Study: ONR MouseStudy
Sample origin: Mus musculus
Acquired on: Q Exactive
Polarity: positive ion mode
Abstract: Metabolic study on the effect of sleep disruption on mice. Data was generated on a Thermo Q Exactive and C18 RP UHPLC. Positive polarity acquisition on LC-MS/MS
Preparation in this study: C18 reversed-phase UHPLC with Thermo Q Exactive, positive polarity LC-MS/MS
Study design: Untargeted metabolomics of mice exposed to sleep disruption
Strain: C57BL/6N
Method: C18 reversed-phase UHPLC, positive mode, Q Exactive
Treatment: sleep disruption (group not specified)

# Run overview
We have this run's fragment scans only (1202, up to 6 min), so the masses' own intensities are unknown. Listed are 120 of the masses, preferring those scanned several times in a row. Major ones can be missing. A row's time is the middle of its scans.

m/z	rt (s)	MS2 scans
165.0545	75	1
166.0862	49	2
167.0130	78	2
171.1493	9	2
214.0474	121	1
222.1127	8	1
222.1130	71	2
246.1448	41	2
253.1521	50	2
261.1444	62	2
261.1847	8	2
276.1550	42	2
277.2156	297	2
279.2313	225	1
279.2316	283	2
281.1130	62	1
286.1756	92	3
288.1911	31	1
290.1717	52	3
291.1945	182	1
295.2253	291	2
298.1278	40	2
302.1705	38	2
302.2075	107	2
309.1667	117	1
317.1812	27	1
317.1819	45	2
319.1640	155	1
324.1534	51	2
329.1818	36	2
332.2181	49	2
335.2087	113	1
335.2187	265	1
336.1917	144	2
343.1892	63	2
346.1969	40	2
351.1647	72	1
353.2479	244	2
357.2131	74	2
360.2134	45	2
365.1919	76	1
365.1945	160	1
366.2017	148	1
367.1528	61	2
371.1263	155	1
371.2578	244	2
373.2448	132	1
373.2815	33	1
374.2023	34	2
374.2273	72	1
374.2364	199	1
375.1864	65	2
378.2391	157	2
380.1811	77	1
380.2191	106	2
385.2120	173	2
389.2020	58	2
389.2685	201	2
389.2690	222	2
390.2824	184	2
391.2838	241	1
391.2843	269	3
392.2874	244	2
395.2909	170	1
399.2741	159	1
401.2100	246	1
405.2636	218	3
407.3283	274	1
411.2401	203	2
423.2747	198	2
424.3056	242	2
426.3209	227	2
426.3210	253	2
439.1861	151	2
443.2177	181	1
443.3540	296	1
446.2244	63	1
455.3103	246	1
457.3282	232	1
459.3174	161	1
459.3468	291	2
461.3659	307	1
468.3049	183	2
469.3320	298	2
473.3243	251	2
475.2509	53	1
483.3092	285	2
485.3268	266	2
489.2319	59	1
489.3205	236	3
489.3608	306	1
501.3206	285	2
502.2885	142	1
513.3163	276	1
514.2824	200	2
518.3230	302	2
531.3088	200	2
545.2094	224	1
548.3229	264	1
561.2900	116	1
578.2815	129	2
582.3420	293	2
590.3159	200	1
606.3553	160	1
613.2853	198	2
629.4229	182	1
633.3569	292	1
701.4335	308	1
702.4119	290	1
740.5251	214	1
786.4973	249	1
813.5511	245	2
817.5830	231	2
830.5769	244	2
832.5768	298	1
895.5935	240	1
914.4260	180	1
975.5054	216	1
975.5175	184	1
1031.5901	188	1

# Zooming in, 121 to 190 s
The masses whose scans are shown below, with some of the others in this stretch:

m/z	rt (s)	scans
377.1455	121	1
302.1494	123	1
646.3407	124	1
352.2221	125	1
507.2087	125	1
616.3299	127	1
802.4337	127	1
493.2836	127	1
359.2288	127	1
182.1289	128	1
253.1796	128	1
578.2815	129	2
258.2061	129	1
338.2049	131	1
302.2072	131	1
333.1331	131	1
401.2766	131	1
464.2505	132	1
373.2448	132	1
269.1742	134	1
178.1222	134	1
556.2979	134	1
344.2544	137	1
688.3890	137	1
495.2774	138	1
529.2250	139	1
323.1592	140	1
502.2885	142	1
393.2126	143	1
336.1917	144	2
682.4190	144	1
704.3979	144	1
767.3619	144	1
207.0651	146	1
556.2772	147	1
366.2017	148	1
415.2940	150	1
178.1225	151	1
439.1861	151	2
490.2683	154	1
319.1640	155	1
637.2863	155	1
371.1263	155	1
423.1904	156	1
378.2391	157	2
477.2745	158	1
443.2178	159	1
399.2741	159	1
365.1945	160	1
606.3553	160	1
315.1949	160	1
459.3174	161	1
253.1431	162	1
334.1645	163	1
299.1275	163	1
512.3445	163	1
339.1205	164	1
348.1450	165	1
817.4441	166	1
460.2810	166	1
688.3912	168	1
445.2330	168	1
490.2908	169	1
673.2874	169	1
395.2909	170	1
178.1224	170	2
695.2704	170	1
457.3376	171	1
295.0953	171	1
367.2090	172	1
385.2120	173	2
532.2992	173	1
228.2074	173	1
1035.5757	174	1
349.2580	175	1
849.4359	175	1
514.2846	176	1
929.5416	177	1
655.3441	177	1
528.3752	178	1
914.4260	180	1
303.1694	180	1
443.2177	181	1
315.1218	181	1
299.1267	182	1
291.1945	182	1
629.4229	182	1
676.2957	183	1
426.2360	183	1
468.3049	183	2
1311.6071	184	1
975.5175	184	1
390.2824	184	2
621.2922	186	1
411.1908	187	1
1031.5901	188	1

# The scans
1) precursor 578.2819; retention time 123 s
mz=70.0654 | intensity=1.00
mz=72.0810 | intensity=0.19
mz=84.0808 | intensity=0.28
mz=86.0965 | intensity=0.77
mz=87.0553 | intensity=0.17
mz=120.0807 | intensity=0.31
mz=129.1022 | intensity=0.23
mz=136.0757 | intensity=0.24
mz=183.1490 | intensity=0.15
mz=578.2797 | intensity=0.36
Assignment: Ion C25H41N5NaO9+, likely [M+Na]+ of C25H41N5O9; structure open. This scan alone may not settle the call. Confidence 0.81.
Peak assignments:
578.2797: C25H41N5NaO9+ (precursor)
183.1490: C10H19N2O+
136.0757: C8H10NO+
129.1022: C6H13N2O+
120.0807: C8H10N+
87.0553: C3H7N2O+
86.0965: C5H12N+
84.0808: C5H10N+
72.0810: C4H10N+
70.0654: C4H8N+

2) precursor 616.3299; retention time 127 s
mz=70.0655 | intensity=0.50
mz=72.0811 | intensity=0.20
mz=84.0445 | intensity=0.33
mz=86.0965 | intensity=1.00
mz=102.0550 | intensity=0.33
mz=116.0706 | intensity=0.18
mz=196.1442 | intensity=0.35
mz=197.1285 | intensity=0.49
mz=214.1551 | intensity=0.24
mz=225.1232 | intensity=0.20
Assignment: Ion C26H46N7O10+, likely [M+H]+ of C26H45N7O10; structure open. Confidence 0.98.
Peak assignments:
225.1232: C11H17N2O3+
214.1551: C10H20N3O2+
197.1285: C10H17N2O2+
196.1442: C10H18N3O+
116.0706: C5H10NO2+
102.0550: C4H8NO2+
86.0965: C5H12N+
84.0445: C4H6NO+
72.0811: C4H10N+
70.0655: C4H8N+

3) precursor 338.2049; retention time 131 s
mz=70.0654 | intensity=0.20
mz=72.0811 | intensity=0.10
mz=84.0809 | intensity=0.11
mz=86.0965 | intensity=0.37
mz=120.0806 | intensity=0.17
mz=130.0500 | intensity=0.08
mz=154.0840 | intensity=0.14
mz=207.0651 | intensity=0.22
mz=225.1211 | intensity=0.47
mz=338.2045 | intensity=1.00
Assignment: Ion C15H29N3NaO4+, likely [M+Na]+ of C15H29N3O4; structure open. Confidence 0.94.
Peak assignments:
338.2045: C15H29N3NaO4+ (precursor)
225.1211: C9H18N2NaO3+
154.0840: C6H13NNaO2+
130.0500: C5H8NO3+
120.0806: C8H10N+
86.0965: C5H12N+
84.0809: C5H10N+
72.0811: C4H10N+
70.0654: C4H8N+

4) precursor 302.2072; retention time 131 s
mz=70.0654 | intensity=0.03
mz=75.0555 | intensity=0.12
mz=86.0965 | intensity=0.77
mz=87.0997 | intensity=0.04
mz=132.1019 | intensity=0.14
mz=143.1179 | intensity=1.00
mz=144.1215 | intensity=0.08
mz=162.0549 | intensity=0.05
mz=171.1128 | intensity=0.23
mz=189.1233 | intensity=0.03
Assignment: Ion C14H28N3O4+, likely [M+H]+ of C14H27N3O4; structure open. Confidence 0.99.
Ranked candidates for C14H27N3O4 [M+H]+:
0.17 Gly-Ile-Ile, CCC(C)C(NC(=O)C(NC(=O)CN)C(C)CC)C(=O)O
0.05 Gly-Leu-Ile, CCC(C)C(NC(=O)C(CC(C)C)NC(=O)CN)C(=O)O
0.04 Gly-Ile-Leu, CCC(C)C(NC(=O)CN)C(=O)NC(CC(C)C)C(=O)O
0.74 other
Peak assignments:
171.1128: C8H15N2O2+
162.0549: C9H8NO2+
143.1179: C7H15N2O+
132.1019: C6H14NO2+
86.0965: C5H12N+
75.0555: C2H7N2O+

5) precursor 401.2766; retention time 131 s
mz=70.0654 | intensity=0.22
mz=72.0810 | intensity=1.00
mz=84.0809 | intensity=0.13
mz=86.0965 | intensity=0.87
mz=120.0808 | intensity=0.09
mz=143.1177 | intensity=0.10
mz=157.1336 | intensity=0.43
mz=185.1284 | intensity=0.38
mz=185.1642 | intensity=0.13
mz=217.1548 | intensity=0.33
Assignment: Ion C19H37N4O5+, likely [M+H]+ of C19H36N4O5; structure open. Confidence 0.97.
Ranked candidates for C19H36N4O5 [M+H]+:
0.29 CCC(C)C(NC(=O)C(C)N)C(=O)NC(C(=O)NC(C(=O)O)C(C)C)C(C)C
0.03 CC(C)CC(NC(=O)C(C)N)C(=O)NC(C(=O)NC(C(=O)O)C(C)C)C(C)C (in silico)
0.68 other
Peak assignments:
217.1548: C10H21N2O3+
185.1642: C10H21N2O+
185.1284: C9H17N2O2+
157.1336: C8H17N2O+
143.1177: C7H15N2O+
120.0808: C8H10N+
86.0965: C5H12N+
84.0809: C5H10N+
72.0810: C4H10N+
70.0654: C4H8N+

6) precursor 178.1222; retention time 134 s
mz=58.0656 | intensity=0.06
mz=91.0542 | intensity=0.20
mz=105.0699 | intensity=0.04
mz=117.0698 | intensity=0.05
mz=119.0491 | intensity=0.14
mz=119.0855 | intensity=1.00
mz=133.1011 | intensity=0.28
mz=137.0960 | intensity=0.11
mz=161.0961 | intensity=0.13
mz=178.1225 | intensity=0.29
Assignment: Composition C11H16NO+; not identified further. Confidence 1.00.
Peak assignments:
178.1225: C11H16NO+ (precursor)
161.0961: C11H13O+ (NH3 lost)
137.0960: C9H13O+ (C2H3N lost)
133.1011: C10H13+ (CH3NO lost)
119.0855: C9H11+ (C2H5NO lost)
119.0491: C8H7O+ (C3H9N lost)
117.0698: C9H9+ (C2H7NO lost)
105.0699: C8H9+ (C3H7NO lost)
91.0542: C7H7+ (C4H9NO lost)
58.0656: C3H8N+

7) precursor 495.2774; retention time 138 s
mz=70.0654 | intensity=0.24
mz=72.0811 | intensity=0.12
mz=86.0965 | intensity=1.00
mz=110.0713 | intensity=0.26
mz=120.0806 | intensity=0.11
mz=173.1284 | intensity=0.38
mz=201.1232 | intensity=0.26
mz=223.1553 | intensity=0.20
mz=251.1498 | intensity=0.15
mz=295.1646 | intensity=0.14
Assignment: Ion C24H39N4O7+, likely [M+H]+ of C24H38N4O7; structure open. Confidence 0.98.
Ranked candidates for C24H38N4O7 [M+H]+:
0.06 CCC(C)C(NC(=O)C(N)CO)C(=O)NC(C(=O)NC(Cc1ccc(O)cc1)C(=O)O)C(C)CC (in silico)
0.04 CCC(C)C(NC(=O)C(N)CO)C(=O)NC(CC(C)C)C(=O)NC(Cc1ccc(O)cc1)C(=O)O (in silico)
0.90 other
Peak assignments:
295.1646: C15H23N2O4+
201.1232: C9H17N2O3+
173.1284: C8H17N2O2+
120.0806: C8H10N+
110.0713: C5H8N3+
86.0965: C5H12N+
72.0811: C4H10N+
70.0654: C4H8N+

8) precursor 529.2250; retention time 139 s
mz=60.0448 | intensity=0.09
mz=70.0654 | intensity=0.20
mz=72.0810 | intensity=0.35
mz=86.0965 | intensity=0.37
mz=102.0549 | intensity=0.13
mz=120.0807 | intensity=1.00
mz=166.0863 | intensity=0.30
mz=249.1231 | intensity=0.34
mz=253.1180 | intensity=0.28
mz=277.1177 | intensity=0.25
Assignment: Ion C26H33N4O8+, likely [M+H]+ of C26H32N4O8; structure open. Confidence 0.95.
Ranked candidates for C26H32N4O8 [M+H]+:
0.22 NC(Cc1ccccc1)C(=O)NC(CCC(=O)O)C(=O)NC(CO)C(=O)NC(Cc1ccccc1)C(=O)O (in silico)
0.78 other
Peak assignments:
277.1177: C14H17N2O4+
253.1180: C12H17N2O4+
249.1231: C13H17N2O3+
166.0863: C9H12NO2+
120.0807: C8H10N+
102.0549: C4H8NO2+
86.0965: C5H12N+
72.0810: C4H10N+
70.0654: C4H8N+
60.0448: C2H6NO+

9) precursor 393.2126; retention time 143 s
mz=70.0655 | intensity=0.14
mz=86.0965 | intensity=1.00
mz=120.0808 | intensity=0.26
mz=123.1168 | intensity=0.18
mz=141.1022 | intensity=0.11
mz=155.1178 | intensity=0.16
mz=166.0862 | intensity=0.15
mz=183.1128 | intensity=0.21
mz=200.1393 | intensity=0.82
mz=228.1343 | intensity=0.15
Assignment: Ion C19H29N4O5+, likely [M+H]+ of C19H28N4O5; structure open. Confidence 0.94.
Peak assignments:
228.1343: C10H18N3O3+
200.1393: C9H18N3O2+
183.1128: C9H15N2O2+
166.0862: C9H12NO2+
155.1178: C8H15N2O+
141.1022: C7H13N2O+
123.1168: C9H15+
120.0808: C8H10N+
86.0965: C5H12N+
70.0655: C4H8N+

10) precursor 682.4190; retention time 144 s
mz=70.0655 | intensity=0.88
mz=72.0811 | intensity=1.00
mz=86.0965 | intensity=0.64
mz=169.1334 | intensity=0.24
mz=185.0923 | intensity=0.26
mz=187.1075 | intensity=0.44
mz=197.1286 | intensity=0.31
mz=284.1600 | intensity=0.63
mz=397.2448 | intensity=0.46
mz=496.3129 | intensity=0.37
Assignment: By mass alone: 86.0965 C5H12N+, 72.0811 C4H10N+, 70.0655 C4H8N+.

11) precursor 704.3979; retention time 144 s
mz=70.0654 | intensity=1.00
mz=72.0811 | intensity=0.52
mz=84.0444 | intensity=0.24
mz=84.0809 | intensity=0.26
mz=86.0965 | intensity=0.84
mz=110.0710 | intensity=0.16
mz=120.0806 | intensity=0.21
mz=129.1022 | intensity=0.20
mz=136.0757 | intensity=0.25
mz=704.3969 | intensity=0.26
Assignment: Ion C32H55N7NaO9+, likely [M+Na]+ of C32H55N7O9; structure open. This ion alone may not settle the call. Confidence 0.81.
Peak assignments:
704.3969: C32H55N7NaO9+ (precursor)
136.0757: C8H10NO+
129.1022: C6H13N2O+
120.0806: C8H10N+
110.0710: C5H8N3+
86.0965: C5H12N+
84.0809: C5H10N+
84.0444: C4H6NO+
72.0811: C4H10N+
70.0654: C4H8N+

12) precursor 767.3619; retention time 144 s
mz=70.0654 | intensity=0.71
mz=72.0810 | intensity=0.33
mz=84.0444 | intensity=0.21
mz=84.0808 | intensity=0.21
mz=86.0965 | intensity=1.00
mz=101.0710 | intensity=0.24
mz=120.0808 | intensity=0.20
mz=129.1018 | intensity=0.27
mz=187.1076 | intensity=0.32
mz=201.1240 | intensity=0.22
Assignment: By mass alone: 120.0808 C8H10N+, 101.0710 C4H9N2O+, 86.0965 C5H12N+, 84.0808 C5H10N+, 84.0444 C4H6NO+, 72.0810 C4H10N+, 70.0654 C4H8N+.

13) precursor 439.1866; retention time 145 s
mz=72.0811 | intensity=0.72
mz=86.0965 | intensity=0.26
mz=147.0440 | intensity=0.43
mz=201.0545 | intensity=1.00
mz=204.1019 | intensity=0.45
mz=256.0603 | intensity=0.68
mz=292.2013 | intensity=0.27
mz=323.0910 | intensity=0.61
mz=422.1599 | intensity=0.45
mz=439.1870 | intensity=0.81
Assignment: Ion C24H27N2O6+, likely [M+H]+ of C24H26N2O6; structure open. Confidence 0.84.
Peak assignments:
439.1870: C24H27N2O6+ (precursor)
422.1599: C24H24NO6+ (NH3 lost)
323.0910: C19H15O5+
256.0603: C14H10NO4+
204.1019: C12H14NO2+
201.0545: C12H9O3+
147.0440: C9H7O2+
86.0965: C5H12N+
72.0811: C4H10N+

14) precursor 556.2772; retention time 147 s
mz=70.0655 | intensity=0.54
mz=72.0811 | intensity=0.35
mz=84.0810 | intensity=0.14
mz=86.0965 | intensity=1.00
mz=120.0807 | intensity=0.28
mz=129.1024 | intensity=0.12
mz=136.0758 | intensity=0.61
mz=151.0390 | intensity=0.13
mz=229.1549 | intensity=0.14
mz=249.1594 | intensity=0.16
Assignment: Composition C28H38N5O7+; not identified further. Confidence 0.98.
Peak assignments:
249.1594: C14H21N2O2+
229.1549: C11H21N2O3+
151.0390: C8H7O3+
136.0758: C8H10NO+
129.1024: C6H13N2O+
120.0807: C8H10N+
86.0965: C5H12N+
84.0810: C5H10N+
72.0811: C4H10N+
70.0655: C4H8N+

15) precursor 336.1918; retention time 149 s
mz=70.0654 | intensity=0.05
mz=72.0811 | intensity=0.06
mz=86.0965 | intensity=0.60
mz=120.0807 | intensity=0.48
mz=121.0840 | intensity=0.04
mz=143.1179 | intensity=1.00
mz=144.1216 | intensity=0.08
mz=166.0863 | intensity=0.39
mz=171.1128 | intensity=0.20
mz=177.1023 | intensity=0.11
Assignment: Composition C17H26N3O4+; not identified further. Confidence 1.00.
Peak assignments:
177.1023: C10H13N2O+
171.1128: C8H15N2O2+
166.0863: C9H12NO2+
143.1179: C7H15N2O+
120.0807: C8H10N+
86.0965: C5H12N+
72.0811: C4H10N+
70.0654: C4H8N+

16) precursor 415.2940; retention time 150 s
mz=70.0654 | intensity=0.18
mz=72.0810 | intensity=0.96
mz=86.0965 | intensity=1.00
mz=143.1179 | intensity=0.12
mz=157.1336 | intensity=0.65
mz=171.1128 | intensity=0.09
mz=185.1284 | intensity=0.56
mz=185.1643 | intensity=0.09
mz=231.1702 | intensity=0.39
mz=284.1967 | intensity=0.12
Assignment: Ion C20H39N4O5+, likely [M+H]+ of C20H38N4O5; structure open. Confidence 0.97.
Ranked candidates for C20H38N4O5 [M+H]+:
0.07 CCC(C)C(NC(=O)C(NC(=O)C(NC(=O)C(C)N)C(C)CC)C(C)C)C(=O)O (in silico)
0.03 CCC(C)C(NC(=O)C(C)N)C(=O)NC(C(=O)NC(CC(C)C)C(=O)O)C(C)C (in silico)
0.90 other
Peak assignments:
284.1967: C14H26N3O3+
231.1702: C11H23N2O3+
185.1643: C10H21N2O+
185.1284: C9H17N2O2+
171.1128: C8H15N2O2+
157.1336: C8H17N2O+
143.1179: C7H15N2O+
86.0965: C5H12N+
72.0810: C4H10N+
70.0654: C4H8N+

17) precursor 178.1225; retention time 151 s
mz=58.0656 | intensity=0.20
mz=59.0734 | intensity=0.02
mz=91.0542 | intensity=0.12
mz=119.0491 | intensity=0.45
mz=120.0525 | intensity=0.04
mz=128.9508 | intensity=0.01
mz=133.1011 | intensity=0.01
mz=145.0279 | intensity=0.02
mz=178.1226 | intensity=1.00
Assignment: Composition C11H16NO+; not identified further. Confidence 1.00. Likely class: Benzene and substituted derivatives.
Ranked candidates for C11H16NO [M]+:
0.34 (3-formylphenyl)methyl-trimethylazanium, C[N+](C)(C)Cc1cccc(C=O)c1
0.27 (2-formylphenyl)methyl-trimethylazanium, C[N+](C)(C)Cc1ccccc1C=O
0.16 trimethyl(phenacyl)azanium, C[N+](C)(C)CC(=O)c1ccccc1
0.04 (4-formylphenyl)methyl-trimethylazanium, C[N+](C)(C)Cc1ccc(C=O)cc1
0.19 other
Peak assignments:
178.1226: C11H16NO+ (precursor)
119.0491: C8H7O+ (C3H9N lost)
91.0542: C7H7+ (C4H9NO lost)
58.0656: C3H8N+

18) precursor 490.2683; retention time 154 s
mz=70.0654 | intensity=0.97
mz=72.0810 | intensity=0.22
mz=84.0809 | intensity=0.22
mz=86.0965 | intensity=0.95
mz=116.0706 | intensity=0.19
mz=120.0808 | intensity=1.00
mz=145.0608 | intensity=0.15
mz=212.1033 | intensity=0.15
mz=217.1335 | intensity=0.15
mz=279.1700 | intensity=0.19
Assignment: Ion C24H36N5O6+, likely [M+H]+ of C24H35N5O6; structure open. Confidence 0.96.
Ranked candidates for C24H35N5O6 [M+H]+:
0.08 CC(C)CC(NC(=O)C(Cc1ccccc1)NC(=O)C1CCCN1C(=O)C(N)CC(N)=O)C(=O)O (in silico)
0.06 CCC(C)C(NC(=O)C(Cc1ccccc1)NC(=O)C1CCCN1C(=O)C(N)CC(N)=O)C(=O)O (in silico)
0.86 other
Peak assignments:
279.1700: C15H23N2O3+
217.1335: C13H17N2O+
212.1033: C9H14N3O3+
145.0608: C5H9N2O3+
120.0808: C8H10N+
116.0706: C5H10NO2+
86.0965: C5H12N+
84.0809: C5H10N+
72.0810: C4H10N+
70.0654: C4H8N+

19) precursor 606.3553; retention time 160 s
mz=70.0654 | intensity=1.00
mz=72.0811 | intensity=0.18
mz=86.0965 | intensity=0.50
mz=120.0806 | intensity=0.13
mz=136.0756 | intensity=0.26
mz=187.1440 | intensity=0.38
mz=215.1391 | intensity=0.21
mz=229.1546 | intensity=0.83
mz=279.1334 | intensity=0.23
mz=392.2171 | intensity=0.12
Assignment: By mass alone: 120.0806 C8H10N+, 86.0965 C5H12N+, 72.0811 C4H10N+, 70.0654 C4H8N+.

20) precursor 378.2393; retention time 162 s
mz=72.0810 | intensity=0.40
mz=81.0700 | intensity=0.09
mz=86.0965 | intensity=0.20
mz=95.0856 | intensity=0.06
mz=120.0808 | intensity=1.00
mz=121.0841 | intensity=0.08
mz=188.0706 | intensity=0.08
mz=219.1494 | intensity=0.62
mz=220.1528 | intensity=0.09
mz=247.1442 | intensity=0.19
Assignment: [M+H]+ of C20H31N3O4; a weak lead is Phe-Leu-Val, CC(C)CC(NC(=O)C(N)Cc1ccccc1)C(=O)NC(C(=O)O)C(C)C or something close to it. Confidence 0.52.
Peak assignments:
247.1442: C14H19N2O2+
219.1494: C13H19N2O+
188.0706: C11H10NO2+
120.0808: C8H10N+
95.0856: C7H11+
86.0965: C5H12N+
81.0700: C6H9+
72.0810: C4H10N+

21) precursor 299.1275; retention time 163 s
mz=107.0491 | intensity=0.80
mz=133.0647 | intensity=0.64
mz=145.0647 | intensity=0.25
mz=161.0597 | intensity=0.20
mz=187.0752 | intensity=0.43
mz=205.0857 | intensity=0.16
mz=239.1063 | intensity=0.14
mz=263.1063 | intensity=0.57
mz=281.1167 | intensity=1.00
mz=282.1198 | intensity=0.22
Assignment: Tentative: Enterolactone (C18H18O4, [M+H]+), O=C1OCC(Cc2cccc(O)c2)C1Cc1cccc(O)c1, or a close isomer.
Peak assignments:
281.1167: C18H17O3+ (H2O lost)
263.1063: C18H15O2+ (2 H2O lost)
239.1063: C16H15O2+ (C2H4O2 lost)
205.0857: C12H13O3+ (C6H6O lost)
187.0752: C12H11O2+
161.0597: C10H9O2+
145.0647: C10H9O+
133.0647: C9H9O+
107.0491: C7H7O+

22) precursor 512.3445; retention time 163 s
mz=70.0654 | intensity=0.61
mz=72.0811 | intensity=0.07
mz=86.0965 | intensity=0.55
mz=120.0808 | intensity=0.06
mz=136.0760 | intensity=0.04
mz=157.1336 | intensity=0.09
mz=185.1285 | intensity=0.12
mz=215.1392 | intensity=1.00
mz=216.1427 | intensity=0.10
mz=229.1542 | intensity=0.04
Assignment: Composition C25H46N5O6+; not identified further. Confidence 0.99.
Peak assignments:
229.1542: C11H21N2O3+
215.1392: C10H19N2O3+
185.1285: C9H17N2O2+
157.1336: C8H17N2O+
120.0808: C8H10N+
86.0965: C5H12N+
72.0811: C4H10N+
70.0654: C4H8N+

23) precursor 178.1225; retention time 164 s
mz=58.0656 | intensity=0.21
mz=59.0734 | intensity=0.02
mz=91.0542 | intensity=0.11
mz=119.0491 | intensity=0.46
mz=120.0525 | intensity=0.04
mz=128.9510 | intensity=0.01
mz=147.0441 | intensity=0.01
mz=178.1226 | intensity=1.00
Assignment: Composition C11H16NO+; not identified further. Confidence 1.00.
Ranked candidates for C11H16NO [M]+:
0.34 (3-formylphenyl)methyl-trimethylazanium, C[N+](C)(C)Cc1cccc(C=O)c1
0.27 (2-formylphenyl)methyl-trimethylazanium, C[N+](C)(C)Cc1ccccc1C=O
0.16 trimethyl(phenacyl)azanium, C[N+](C)(C)CC(=O)c1ccccc1
0.04 (4-formylphenyl)methyl-trimethylazanium, C[N+](C)(C)Cc1ccc(C=O)cc1
0.19 other
Peak assignments:
178.1226: C11H16NO+ (precursor)
119.0491: C8H7O+ (C3H9N lost)
91.0542: C7H7+ (C4H9NO lost)
58.0656: C3H8N+

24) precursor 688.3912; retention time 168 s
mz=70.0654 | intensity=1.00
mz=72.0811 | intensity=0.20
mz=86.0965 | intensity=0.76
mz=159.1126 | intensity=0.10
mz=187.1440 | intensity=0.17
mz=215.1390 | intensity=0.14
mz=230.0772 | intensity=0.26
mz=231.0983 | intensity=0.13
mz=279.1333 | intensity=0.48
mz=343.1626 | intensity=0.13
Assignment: Ion C30H54N7O11+, likely [M+H]+ of C30H53N7O11; structure open. Confidence 0.92.
Peak assignments:
279.1333: C14H19N2O4+
215.1390: C10H19N2O3+
187.1440: C9H19N2O2+
159.1126: C7H15N2O2+
86.0965: C5H12N+
72.0811: C4H10N+
70.0654: C4H8N+

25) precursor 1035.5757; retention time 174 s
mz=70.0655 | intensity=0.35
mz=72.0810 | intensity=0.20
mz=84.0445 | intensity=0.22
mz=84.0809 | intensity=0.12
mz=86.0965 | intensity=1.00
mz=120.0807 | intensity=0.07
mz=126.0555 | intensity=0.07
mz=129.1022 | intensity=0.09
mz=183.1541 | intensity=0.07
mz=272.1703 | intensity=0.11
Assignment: By mass alone: 126.0555 C6H8NO2+, 120.0807 C8H10N+, 86.0965 C5H12N+, 84.0809 C5H10N+, 84.0445 C4H6NO+, 72.0810 C4H10N+, 70.0655 C4H8N+.

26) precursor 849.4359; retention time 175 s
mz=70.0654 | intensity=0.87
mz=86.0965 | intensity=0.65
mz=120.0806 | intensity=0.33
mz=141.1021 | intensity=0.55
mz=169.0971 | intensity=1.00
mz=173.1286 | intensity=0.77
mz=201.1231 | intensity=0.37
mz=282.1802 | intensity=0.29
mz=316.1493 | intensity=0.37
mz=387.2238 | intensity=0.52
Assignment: Composition C39H61N8O13+; not identified further. Confidence 0.95. Likely class: Polypeptides.
Peak assignments:
316.1493: C13H22N3O6+
282.1802: C14H24N3O3+
201.1231: C9H17N2O3+
173.1286: C8H17N2O2+
169.0971: C8H13N2O2+
141.1021: C7H13N2O+
120.0806: C8H10N+
86.0965: C5H12N+
70.0654: C4H8N+

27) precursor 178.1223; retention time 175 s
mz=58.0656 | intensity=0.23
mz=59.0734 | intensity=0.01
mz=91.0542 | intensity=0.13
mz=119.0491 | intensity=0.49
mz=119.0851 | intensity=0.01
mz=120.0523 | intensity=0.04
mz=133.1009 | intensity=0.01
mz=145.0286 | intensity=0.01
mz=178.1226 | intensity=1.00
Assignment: Composition C11H16NO+; not identified further. Confidence 1.00.
Ranked candidates for C11H16NO [M]+:
0.34 (3-formylphenyl)methyl-trimethylazanium, C[N+](C)(C)Cc1cccc(C=O)c1
0.27 (2-formylphenyl)methyl-trimethylazanium, C[N+](C)(C)Cc1ccccc1C=O
0.16 trimethyl(phenacyl)azanium, C[N+](C)(C)CC(=O)c1ccccc1
0.04 (4-formylphenyl)methyl-trimethylazanium, C[N+](C)(C)Cc1ccc(C=O)cc1
0.19 other
Peak assignments:
178.1226: C11H16NO+ (precursor)
119.0491: C8H7O+ (C3H9N lost)
91.0542: C7H7+ (C4H9NO lost)
58.0656: C3H8N+

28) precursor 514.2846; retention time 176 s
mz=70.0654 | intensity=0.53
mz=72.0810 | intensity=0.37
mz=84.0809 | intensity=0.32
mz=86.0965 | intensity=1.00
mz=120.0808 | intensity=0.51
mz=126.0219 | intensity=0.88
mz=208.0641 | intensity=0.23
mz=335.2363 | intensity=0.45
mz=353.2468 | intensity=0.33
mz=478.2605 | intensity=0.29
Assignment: Best ion formula, uncertain: C26H44NO7S+. This scan alone may not settle the call. Confidence 0.85.
Peak assignments:
478.2605: C26H40NO5S+ (2 H2O lost)
353.2468: C24H33O2+
335.2363: C24H31O+
208.0641: C7H14NO4S+
126.0219: C2H8NO3S+
120.0808: C8H10N+
86.0965: C5H12N+
84.0809: C5H10N+
72.0810: C4H10N+
70.0654: C4H8N+

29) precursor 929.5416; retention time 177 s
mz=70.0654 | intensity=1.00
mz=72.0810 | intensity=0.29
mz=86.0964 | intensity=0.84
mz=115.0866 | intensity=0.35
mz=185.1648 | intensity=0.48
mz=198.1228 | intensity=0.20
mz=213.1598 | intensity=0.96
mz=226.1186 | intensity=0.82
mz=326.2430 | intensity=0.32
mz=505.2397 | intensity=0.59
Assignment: By mass alone: 115.0866 C5H11N2O+, 86.0964 C5H12N+, 72.0810 C4H10N+, 70.0654 C4H8N+.

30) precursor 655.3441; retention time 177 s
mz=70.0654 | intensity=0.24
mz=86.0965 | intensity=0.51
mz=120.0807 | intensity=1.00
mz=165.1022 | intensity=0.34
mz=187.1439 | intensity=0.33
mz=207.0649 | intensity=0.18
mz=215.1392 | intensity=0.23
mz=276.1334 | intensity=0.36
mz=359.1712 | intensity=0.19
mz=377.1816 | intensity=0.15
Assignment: Ion C33H47N6O8+, likely [M+H]+ of C33H46N6O8; structure open. Confidence 0.93.
Peak assignments:
377.1816: C18H25N4O5+
276.1334: C14H18N3O3+
215.1392: C10H19N2O3+
207.0649: C11H11O4+
187.1439: C9H19N2O2+
165.1022: C9H13N2O+
120.0807: C8H10N+
86.0965: C5H12N+
70.0654: C4H8N+

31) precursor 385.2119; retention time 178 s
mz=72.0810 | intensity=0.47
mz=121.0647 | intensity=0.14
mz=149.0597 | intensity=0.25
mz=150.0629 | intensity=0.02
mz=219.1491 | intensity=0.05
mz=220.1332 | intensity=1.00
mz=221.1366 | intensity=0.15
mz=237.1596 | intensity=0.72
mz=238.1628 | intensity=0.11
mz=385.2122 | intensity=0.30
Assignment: Composition C22H29N2O4+; not identified further. Confidence 0.98.
Peak assignments:
385.2122: C22H29N2O4+ (precursor)
237.1596: C13H21N2O2+
220.1332: C13H18NO2+
219.1491: C13H19N2O+
149.0597: C9H9O2+
121.0647: C8H9O+
72.0810: C4H10N+

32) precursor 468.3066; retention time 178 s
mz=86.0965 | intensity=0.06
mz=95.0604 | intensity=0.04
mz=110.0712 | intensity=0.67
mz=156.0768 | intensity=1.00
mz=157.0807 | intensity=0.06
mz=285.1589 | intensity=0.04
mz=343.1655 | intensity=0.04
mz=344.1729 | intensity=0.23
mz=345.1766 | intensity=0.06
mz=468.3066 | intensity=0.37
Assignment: Best ion formula, uncertain: C24H42N3O6+. This scan alone may not settle the call. Confidence 0.74.
Peak assignments:
468.3066: C24H42N3O6+ (precursor)
156.0768: C6H10N3O2+
110.0712: C5H8N3+
86.0965: C5H12N+

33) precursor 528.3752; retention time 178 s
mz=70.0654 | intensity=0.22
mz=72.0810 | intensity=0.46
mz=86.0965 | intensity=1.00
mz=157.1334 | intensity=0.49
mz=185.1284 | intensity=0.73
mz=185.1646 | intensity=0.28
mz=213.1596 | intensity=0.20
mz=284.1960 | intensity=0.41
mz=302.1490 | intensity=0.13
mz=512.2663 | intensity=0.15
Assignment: Ion C26H50N5O6+, likely [M+H]+ of C26H49N5O6; structure open. Confidence 0.96. Likely class: Carboxylic acids and derivatives.
Peak assignments:
302.1490: C13H22N2O6+•
284.1960: C14H26N3O3+
213.1596: C11H21N2O2+
185.1646: C10H21N2O+
185.1284: C9H17N2O2+
157.1334: C8H17N2O+
86.0965: C5H12N+
72.0810: C4H10N+
70.0654: C4H8N+

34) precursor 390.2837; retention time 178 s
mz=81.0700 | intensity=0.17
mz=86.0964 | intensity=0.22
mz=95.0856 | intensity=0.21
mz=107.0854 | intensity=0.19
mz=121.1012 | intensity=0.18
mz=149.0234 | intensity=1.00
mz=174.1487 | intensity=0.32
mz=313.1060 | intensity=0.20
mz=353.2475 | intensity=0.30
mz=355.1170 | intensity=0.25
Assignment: Best ion formula, uncertain: C20H40NO6+. This scan alone may not settle the call. Confidence 0.76.
Peak assignments:
174.1487: C9H20NO2+
149.0234: C8H5O3+
121.1012: C9H13+
107.0854: C8H11+
95.0856: C7H11+
81.0700: C6H9+

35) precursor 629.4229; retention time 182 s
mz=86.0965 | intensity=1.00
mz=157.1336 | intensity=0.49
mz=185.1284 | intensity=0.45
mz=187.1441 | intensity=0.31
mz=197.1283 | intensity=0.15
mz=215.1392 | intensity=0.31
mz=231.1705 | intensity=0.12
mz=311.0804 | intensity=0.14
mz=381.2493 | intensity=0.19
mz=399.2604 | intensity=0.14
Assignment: Ion C30H57N6O8+, likely [M+H]+ of C30H56N6O8; structure open. Confidence 0.97.
Peak assignments:
399.2604: C19H35N4O5+
311.0804: C20H11N2O2+
231.1705: C11H23N2O3+
215.1392: C10H19N2O3+
197.1283: C10H17N2O2+
187.1441: C9H19N2O2+
185.1284: C9H17N2O2+
157.1336: C8H17N2O+
86.0965: C5H12N+

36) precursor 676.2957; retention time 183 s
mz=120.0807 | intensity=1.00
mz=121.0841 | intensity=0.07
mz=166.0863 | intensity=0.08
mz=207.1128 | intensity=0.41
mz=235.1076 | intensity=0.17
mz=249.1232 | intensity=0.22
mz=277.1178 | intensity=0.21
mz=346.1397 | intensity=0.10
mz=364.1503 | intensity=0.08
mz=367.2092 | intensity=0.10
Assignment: Ion C35H42N5O9+, likely [M+H]+ of C35H41N5O9; structure open. Confidence 0.99. Likely class: Carboxylic acids and derivatives.
Ranked candidates for C35H41N5O9 [M+H]+:
0.19 NC(Cc1ccccc1)C(=O)NC(CCC(=O)O)C(=O)NC(CO)C(=O)NC(Cc1ccccc1)C(=O)NC(Cc1ccccc1)C(=O)O (in silico)
0.03 NC(CO)C(=O)NC(Cc1ccccc1)C(=O)NC(CCC(=O)O)C(=O)NC(Cc1ccccc1)C(=O)NC(Cc1ccccc1)C(=O)O (in silico)
0.78 other
Peak assignments:
367.2092: C15H31N2O8+
364.1503: C17H22N3O6+
346.1397: C17H20N3O5+
277.1178: C14H17N2O4+
249.1232: C13H17N2O3+
235.1076: C12H15N2O3+
207.1128: C11H15N2O2+
166.0863: C9H12NO2+
120.0807: C8H10N+

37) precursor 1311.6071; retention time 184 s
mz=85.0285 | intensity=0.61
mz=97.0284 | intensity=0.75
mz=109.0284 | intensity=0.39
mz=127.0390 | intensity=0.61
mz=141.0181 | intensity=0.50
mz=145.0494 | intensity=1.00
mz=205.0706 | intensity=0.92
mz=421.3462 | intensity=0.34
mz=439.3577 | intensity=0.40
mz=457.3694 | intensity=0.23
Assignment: By mass alone: 85.0285 C4H5O2+.

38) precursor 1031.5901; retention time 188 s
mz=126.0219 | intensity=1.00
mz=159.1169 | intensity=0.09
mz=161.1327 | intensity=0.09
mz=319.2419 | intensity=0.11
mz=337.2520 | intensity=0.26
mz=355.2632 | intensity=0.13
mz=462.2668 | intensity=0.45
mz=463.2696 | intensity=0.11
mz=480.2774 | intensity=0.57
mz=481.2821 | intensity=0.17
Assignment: Composition C52H91N2O14S2+; not identified further. Confidence 1.00. Likely class: Steroids and steroid derivatives.
Peak assignments:
462.2668: C26H40NO4S+
355.2632: C24H35O2+
161.1327: C12H17+
159.1169: C12H15+
126.0219: C2H8NO3S+

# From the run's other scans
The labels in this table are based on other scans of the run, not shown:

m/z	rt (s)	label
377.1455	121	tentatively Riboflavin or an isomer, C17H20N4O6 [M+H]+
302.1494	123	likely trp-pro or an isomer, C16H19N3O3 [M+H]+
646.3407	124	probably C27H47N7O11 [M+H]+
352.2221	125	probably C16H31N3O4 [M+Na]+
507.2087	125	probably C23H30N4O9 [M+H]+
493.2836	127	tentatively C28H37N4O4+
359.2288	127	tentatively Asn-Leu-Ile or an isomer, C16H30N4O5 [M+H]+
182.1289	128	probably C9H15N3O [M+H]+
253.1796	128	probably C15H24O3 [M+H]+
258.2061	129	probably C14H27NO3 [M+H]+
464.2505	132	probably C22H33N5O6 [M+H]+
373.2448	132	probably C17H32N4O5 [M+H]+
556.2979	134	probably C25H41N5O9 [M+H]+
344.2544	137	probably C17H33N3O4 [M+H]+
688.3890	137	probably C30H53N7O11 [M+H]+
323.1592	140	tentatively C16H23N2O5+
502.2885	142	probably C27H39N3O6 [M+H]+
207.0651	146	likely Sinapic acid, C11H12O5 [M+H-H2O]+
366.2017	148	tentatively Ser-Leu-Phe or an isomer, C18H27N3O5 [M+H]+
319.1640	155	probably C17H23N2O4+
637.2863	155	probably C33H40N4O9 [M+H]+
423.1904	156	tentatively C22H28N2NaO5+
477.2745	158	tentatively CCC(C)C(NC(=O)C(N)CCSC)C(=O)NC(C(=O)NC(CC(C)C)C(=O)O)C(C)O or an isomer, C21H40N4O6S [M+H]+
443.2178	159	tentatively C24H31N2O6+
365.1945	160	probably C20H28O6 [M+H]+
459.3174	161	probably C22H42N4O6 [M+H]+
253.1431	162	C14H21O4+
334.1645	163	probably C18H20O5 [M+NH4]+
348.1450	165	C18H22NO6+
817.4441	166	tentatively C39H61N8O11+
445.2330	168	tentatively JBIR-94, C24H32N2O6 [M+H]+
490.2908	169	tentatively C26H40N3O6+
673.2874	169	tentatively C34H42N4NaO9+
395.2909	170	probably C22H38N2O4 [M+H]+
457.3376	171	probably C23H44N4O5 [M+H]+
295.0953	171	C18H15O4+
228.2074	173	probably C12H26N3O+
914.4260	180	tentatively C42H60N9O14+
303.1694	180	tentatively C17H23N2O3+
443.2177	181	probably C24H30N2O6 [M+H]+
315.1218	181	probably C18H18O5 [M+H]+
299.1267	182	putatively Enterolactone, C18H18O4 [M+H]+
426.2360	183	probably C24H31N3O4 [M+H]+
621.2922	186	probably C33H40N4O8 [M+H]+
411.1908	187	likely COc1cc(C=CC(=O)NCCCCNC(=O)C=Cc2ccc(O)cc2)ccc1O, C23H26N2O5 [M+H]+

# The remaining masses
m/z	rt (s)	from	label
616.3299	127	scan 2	probably C26H45N7O10 [M+H]+
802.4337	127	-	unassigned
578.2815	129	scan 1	probably C25H41N5O9 [M+Na]+
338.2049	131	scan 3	probably C15H29N3O4 [M+Na]+
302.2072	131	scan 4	probably C14H27N3O4 [M+H]+
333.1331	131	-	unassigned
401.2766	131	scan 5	probably C19H36N4O5 [M+H]+
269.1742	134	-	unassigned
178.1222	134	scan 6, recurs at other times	C11H16NO+ (perhaps background, or a peak's tail)
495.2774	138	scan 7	probably C24H38N4O7 [M+H]+
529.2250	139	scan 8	probably C26H32N4O8 [M+H]+
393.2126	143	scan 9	probably C19H28N4O5 [M+H]+
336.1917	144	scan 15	C17H26N3O4+
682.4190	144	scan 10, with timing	probably [M+H]+ of the molecule that gives 704.3979 (C32H55N7O9)
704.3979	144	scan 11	probably C32H55N7O9 [M+Na]+
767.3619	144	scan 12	unassigned
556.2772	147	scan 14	C28H38N5O7+
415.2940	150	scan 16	probably C20H38N4O5 [M+H]+
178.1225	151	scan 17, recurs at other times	C11H16NO+ (perhaps background, or a peak's tail)
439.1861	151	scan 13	probably C24H26N2O6 [M+H]+
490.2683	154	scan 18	probably C24H35N5O6 [M+H]+
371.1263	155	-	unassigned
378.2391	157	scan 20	tentatively Phe-Leu-Val or an isomer, C20H31N3O4 [M+H]+
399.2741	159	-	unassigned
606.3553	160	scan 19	unassigned
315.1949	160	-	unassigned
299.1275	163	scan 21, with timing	tentatively Enterolactone or an isomer, C18H18O4 [M+H]+, though it may just be [M+H-H2O]+ of the molecule that gives 334.1645 (C18H20O5)
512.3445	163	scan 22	C25H46N5O6+
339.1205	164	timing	probably [M+Na]+ of the molecule that gives 334.1645 (C18H20O5)
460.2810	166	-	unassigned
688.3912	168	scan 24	probably C30H53N7O11 [M+H]+
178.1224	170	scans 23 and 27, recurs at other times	C11H16NO+ (perhaps background, or a peak's tail)
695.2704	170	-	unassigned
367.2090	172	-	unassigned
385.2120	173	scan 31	C22H29N2O4+
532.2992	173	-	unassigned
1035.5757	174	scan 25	unassigned
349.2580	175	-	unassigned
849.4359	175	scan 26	C39H61N8O13+
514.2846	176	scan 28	tentatively C26H44NO7S+
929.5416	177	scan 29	unassigned
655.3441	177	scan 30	probably C33H46N6O8 [M+H]+
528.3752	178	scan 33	probably C26H49N5O6 [M+H]+
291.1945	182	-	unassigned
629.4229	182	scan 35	probably C30H56N6O8 [M+H]+
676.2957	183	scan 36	probably C35H41N5O9 [M+H]+
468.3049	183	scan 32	tentatively C24H42N3O6+
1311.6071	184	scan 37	unassigned
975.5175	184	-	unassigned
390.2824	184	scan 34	tentatively C20H40NO6+
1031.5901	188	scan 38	C52H91N2O14S2+

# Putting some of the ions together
- At 144 s, 2 masses probably come from one molecule, C32H55N7O9: 704.3979 [M+Na]+ and 682.4190 [M+H]+.
- At 163 s, 2 masses probably come from one molecule, C18H20O5: 334.1645 [M+NH4]+ and 339.1205 [M+Na]+.